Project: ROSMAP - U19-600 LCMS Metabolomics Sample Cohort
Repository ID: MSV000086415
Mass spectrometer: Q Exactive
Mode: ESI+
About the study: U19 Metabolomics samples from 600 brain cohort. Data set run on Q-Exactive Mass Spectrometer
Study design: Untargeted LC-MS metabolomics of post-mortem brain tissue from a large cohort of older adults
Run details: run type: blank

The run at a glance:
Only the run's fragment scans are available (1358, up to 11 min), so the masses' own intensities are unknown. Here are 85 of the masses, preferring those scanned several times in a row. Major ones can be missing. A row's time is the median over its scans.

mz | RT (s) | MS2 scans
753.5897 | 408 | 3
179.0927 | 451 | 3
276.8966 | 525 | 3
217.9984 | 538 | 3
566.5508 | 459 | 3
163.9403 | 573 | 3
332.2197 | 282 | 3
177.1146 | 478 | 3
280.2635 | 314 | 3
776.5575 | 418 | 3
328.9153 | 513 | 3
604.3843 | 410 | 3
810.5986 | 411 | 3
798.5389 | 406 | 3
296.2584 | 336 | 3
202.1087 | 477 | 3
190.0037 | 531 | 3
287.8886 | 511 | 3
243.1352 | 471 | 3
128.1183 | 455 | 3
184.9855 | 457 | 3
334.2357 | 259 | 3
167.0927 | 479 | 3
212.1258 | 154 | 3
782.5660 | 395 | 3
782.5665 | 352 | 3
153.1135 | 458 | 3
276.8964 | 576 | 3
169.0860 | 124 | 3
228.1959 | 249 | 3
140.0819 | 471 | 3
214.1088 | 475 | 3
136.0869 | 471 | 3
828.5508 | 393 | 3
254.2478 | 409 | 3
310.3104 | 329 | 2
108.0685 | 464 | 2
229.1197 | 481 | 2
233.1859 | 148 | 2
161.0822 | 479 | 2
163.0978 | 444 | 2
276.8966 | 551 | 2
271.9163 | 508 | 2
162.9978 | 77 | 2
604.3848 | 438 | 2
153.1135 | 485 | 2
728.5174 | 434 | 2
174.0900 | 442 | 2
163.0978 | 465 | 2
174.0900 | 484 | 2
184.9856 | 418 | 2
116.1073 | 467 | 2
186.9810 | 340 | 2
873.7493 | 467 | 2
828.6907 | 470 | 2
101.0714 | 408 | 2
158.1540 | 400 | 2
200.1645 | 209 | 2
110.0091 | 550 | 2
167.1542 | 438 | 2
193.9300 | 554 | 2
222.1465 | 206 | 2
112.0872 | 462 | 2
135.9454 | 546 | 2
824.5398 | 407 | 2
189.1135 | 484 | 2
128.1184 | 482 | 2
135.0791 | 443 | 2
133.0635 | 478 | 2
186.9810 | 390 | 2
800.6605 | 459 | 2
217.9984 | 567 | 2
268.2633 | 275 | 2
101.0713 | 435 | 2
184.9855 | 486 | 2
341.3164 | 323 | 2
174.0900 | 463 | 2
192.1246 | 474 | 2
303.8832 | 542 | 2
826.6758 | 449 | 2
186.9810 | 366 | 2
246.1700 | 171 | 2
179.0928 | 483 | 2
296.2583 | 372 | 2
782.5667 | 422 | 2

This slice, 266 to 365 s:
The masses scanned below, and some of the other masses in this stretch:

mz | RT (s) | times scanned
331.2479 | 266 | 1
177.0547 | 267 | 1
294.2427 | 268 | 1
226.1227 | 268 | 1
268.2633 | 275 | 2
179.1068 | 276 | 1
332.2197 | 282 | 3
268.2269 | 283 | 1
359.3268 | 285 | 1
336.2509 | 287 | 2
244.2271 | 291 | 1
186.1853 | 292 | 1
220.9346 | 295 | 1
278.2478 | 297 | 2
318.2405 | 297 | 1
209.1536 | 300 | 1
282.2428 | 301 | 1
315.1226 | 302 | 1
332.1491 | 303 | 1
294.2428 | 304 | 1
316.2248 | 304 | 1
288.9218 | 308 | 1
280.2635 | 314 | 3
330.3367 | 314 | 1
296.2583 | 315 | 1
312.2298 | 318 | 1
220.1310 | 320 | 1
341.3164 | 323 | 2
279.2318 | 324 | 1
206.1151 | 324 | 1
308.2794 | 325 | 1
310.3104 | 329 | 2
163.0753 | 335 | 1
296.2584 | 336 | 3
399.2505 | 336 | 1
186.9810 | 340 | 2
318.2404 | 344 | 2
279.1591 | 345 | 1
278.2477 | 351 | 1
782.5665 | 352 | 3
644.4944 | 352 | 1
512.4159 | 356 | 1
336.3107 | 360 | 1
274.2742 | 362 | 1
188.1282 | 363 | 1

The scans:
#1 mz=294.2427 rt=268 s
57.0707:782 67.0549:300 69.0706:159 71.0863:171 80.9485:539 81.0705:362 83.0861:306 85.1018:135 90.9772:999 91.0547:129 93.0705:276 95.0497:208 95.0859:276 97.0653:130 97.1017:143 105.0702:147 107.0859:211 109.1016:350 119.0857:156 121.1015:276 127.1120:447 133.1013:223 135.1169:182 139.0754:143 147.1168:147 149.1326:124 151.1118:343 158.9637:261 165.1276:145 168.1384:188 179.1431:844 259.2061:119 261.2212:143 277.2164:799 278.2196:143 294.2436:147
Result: Neutral losses: NH3 to 277.2164, H2O + NH3 to 259.2061. The ion is C18H32NO2+. A better scan would help confirm this. Confidence 0.98.

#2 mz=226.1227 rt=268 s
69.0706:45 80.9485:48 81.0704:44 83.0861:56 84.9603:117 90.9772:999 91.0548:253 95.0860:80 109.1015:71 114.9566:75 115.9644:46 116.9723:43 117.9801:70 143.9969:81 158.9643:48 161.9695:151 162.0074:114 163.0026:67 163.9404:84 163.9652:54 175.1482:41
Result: The ion is C15H16NO+. A better scan would help confirm this. Some main peaks are unassigned, so the spectrum may be mixed.

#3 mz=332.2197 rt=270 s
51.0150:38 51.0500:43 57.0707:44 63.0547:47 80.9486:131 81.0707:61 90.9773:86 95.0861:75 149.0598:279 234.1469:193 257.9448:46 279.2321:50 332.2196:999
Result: Tentative composition C18H31NNaO3+. A better scan would help confirm this. Confidence 0.76.

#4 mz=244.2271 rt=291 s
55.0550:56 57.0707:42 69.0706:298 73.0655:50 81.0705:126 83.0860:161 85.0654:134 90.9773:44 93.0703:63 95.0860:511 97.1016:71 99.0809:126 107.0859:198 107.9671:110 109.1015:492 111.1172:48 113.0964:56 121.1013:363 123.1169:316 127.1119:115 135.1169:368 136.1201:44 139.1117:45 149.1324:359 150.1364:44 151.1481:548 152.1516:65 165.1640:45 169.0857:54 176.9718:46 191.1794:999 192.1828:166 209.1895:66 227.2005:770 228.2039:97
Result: Assigned product ions: 227.2005 C14H27O2+, 191.1794 C14H23+, 151.1481 C11H19+, 95.0860 C7H11+. The ion is C14H30NO2+. Confidence 1.00.

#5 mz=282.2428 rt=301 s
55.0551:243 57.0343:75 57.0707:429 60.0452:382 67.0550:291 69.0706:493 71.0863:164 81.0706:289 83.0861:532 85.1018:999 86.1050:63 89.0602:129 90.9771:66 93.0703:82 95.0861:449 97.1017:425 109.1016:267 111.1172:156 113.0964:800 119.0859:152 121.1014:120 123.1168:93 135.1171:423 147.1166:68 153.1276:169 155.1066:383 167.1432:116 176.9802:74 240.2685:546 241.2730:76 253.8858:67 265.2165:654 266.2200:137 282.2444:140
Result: Fragment formulas: 265.2165 C17H29O2+, 113.0964 C7H13O+, 85.1018 C6H13+. The ion is C17H32NO2+. Confidence 0.97.

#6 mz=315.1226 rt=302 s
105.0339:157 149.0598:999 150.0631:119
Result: Fragments: 149.0598 C9H9O2+, 105.0339 C7H5O+. [M+H]+ of C18H18O5, probably Diethylene glycol dibenzoate, O=C(OCCOCCOC(=O)c1ccccc1)c1ccccc1. Confidence 0.84.
Structure candidates for C18H18O5 [M+H]+, most likely first:
Diethylene glycol dibenzoate, O=C(OCCOCCOC(=O)c1ccccc1)c1ccccc1 (0.84)
none of these (0.16)

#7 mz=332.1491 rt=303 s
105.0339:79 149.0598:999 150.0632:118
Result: Elutes with scan 6, and together they fit one molecule, C18H18O5, as [M+H]+ there and [M+NH4]+ here. Fragment formulas: 149.0598 C9H9O2+, 105.0339 C7H5O+. Best structure, with high confidence: Diethylene glycol dibenzoate, O=C(OCCOCCOC(=O)c1ccccc1)c1ccccc1 (C18H18O5, [M+NH4]+). Confidence 0.97. Class: Benzene and substituted derivatives.
Structure candidates for C18H18O5 [M+NH4]+, most likely first:
Diethylene glycol dibenzoate, O=C(OCCOCCOC(=O)c1ccccc1)c1ccccc1 (0.97)
none of these (0.03)

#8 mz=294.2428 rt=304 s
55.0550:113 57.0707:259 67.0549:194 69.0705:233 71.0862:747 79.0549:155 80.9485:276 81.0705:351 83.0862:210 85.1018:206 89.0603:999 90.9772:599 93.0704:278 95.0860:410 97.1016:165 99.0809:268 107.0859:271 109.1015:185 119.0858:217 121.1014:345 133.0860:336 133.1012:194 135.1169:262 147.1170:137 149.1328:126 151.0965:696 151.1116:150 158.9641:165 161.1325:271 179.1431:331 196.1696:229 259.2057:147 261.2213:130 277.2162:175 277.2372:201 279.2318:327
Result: Fragments: 95.0860 C7H11+, 71.0862 C5H11+. The ion is C18H32NO2+. Confidence 1.00.

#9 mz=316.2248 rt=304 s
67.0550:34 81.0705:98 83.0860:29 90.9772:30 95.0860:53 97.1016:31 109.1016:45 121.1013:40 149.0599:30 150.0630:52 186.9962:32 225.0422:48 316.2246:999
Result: The ion is C18H31NNaO2+. Another ion of the same compound would help confirm this. Confidence 0.98.

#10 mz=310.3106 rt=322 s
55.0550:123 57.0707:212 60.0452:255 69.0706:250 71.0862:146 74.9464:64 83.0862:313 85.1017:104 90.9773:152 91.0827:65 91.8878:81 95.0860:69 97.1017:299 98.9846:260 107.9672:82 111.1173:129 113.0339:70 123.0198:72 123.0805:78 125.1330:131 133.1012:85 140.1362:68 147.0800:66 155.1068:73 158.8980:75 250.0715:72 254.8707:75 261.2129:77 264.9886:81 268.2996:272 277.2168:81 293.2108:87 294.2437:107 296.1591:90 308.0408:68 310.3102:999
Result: Assigned ions: 268.2996 C18H38N+, 97.1017 C7H13+, 83.0862 C6H11+, 60.0452 C2H6NO+. The ion is C20H40NO+. Confidence 0.96.

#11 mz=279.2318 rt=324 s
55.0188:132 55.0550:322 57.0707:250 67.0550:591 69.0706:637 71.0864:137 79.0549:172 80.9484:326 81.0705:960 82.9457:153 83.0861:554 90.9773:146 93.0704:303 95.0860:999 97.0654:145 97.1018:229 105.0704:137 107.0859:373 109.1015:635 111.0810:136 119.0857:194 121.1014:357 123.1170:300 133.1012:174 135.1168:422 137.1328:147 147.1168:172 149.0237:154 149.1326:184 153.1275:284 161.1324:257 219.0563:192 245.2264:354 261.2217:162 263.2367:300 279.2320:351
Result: Assigned ions: 109.1015 C8H13+, 95.0860 C7H11+, 81.0705 C6H9+, 69.0706 C5H9+. The ion is C18H31O2+. Confidence 1.00. Class: Fatty Acyls.

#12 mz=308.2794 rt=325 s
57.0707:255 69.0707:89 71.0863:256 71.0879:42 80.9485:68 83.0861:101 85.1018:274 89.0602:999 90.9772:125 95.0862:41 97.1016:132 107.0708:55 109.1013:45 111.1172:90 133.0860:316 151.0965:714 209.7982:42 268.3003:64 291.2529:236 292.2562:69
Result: C16H38NO4+; most likely C16H34O4 as [M+NH4]+. No structure assigned. Confidence 0.97. Class: Organooxygen compounds.
Structure candidates for C16H34O4 [M+NH4]+, most likely first:
2-[2-(2-decoxyethoxy)ethoxy]ethanol, CCCCCCCCCCOCCOCCOCCO (0.49)
2-[2-[2-(8-methylnonoxy)ethoxy]ethoxy]ethanol, CC(C)CCCCCCCOCCOCCOCCO (0.14)
2-[2-[2-(3-methylnonoxy)ethoxy]ethoxy]ethanol, CCCCCCC(C)CCOCCOCCOCCO (0.06)
2-[2-[2-(7-methylnonoxy)ethoxy]ethoxy]ethanol, CCC(C)CCCCCCOCCOCCOCCO (0.04)
none of these (0.27)

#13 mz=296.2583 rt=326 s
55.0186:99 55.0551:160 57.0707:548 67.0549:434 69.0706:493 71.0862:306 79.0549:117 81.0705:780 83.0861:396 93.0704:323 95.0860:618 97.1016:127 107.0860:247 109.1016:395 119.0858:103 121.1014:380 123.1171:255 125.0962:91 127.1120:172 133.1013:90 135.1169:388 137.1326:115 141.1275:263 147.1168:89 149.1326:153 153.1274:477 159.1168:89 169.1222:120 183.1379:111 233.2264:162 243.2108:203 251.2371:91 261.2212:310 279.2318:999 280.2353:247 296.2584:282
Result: Fragment formulas: 279.2318 C18H31O2+, 95.0860 C7H11+, 81.0705 C6H9+, 57.0707 C4H9+. The ion is C18H34NO2+. Confidence 1.00.

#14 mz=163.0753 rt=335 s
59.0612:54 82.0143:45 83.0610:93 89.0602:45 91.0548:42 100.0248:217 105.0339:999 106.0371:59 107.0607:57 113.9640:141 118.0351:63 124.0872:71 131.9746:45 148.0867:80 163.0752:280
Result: Fragments: 105.0339 C7H5O+, 91.0548 C7H7+. The ion is C10H11O2+. Confidence 0.99.
Structure candidates, most likely first:
Benzoylacetone, CC(=O)CC(=O)c1ccccc1 as [M+H]+ (0.41)
Allyl benzoate, C=CCOC(=O)c1ccccc1 as [M+H]+ (0.06)
3-hydroxypropyl benzoate, O=C(OCCCO)c1ccccc1 as [M+H-H2O]+ (0.03)
none of these (0.50)

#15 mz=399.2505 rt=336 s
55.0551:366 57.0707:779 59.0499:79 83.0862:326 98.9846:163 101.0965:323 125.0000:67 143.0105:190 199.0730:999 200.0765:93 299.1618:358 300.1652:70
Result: Fragment formulas: 299.1618 C12H28O6P+, 199.0730 C6H16O5P+, 57.0707 C4H9+, 55.0551 C4H7+. Best structure, with high confidence: Tri(butoxyethyl)phosphate, CCCCOCCOP(=O)(OCCOCCCC)OCCOCCCC (C18H39O7P, [M+H]+). Confidence 0.97. Class: Organic phosphoric acids and derivatives.
Structure candidates for C18H39O7P [M+H]+, most likely first:
Tri(butoxyethyl)phosphate, CCCCOCCOP(=O)(OCCOCCCC)OCCOCCCC (0.97)
none of these (0.03)

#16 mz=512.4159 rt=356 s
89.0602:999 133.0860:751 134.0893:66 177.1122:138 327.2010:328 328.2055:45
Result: Assigned ions: 327.2010 C14H31O8+, 177.1122 C8H17O4+, 133.0860 C6H13O3+, 89.0602 C4H9O2+. C26H58NO8+; most likely C26H54O8 as [M+NH4]+. No structure assigned. Confidence 0.96. Class: Organooxygen compounds.

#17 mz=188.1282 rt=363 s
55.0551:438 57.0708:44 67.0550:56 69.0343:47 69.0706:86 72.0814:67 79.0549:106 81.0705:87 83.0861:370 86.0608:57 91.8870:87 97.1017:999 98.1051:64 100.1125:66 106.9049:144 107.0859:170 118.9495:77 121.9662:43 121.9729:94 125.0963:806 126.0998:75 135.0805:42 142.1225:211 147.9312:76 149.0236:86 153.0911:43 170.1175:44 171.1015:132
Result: Peaks explained: 142.1225 C8H16NO+, 125.0963 C8H13O+, 107.0859 C8H11+, 97.1017 C7H13+, 83.0861 C6H11+, 55.0551 C4H7+. C9H18NO3+; most likely C9H17NO3 as [M+H]+. No structure assigned. Confidence 0.91.

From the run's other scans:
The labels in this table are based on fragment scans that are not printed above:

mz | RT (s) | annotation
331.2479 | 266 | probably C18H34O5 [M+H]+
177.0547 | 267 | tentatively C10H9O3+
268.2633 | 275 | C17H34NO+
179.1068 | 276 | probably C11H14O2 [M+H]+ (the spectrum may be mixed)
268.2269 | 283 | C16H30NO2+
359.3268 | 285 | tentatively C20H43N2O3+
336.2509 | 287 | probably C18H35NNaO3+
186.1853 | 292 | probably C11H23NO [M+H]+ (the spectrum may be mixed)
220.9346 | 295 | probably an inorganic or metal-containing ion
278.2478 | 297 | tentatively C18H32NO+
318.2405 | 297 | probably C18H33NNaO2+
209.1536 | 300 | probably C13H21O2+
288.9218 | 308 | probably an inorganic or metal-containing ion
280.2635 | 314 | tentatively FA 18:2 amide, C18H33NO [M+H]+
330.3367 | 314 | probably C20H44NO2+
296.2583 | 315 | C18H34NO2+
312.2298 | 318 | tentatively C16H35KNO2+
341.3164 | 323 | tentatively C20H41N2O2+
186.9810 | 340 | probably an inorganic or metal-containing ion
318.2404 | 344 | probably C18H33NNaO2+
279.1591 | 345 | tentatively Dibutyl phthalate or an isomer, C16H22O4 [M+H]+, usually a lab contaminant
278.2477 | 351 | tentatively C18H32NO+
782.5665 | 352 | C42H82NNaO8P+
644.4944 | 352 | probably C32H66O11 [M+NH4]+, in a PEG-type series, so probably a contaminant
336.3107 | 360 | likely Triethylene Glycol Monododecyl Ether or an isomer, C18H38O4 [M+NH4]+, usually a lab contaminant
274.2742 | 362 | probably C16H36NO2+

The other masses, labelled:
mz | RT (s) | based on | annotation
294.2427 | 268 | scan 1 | probably C18H32NO2+
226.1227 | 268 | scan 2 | probably C15H16NO+ (the spectrum may be mixed)
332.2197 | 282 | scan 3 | tentatively C18H31NNaO3+
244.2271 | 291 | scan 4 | C14H30NO2+
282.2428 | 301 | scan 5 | C17H32NO2+
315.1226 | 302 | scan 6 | likely Diethylene glycol dibenzoate, C18H18O5 [M+H]+, usually a lab contaminant
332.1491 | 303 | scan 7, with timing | probably [M+NH4]+ of the molecule that gives 315.1226 (likely Diethylene glycol dibenzoate), usually a lab contaminant
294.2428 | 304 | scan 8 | C18H32NO2+
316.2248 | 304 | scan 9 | probably C18H31NNaO2+
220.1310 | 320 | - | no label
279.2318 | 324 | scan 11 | C18H31O2+
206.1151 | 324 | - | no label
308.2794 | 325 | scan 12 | probably C16H34O4 [M+NH4]+
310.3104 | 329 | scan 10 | C20H40NO+
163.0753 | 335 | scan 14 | C10H11O2+
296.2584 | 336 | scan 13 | C18H34NO2+
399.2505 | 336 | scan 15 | Tri(butoxyethyl)phosphate, C18H39O7P [M+H]+, usually a lab contaminant
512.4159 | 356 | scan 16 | probably C26H54O8 [M+NH4]+, in a PEG-type series, so probably a contaminant
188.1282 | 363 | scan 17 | probably C9H17NO3 [M+H]+

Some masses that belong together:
- At 302 s, 2 masses probably come from one molecule, likely Diethylene glycol dibenzoate (C18H18O5), usually a lab contaminant: 315.1226 [M+H]+ and 332.1491 [M+NH4]+.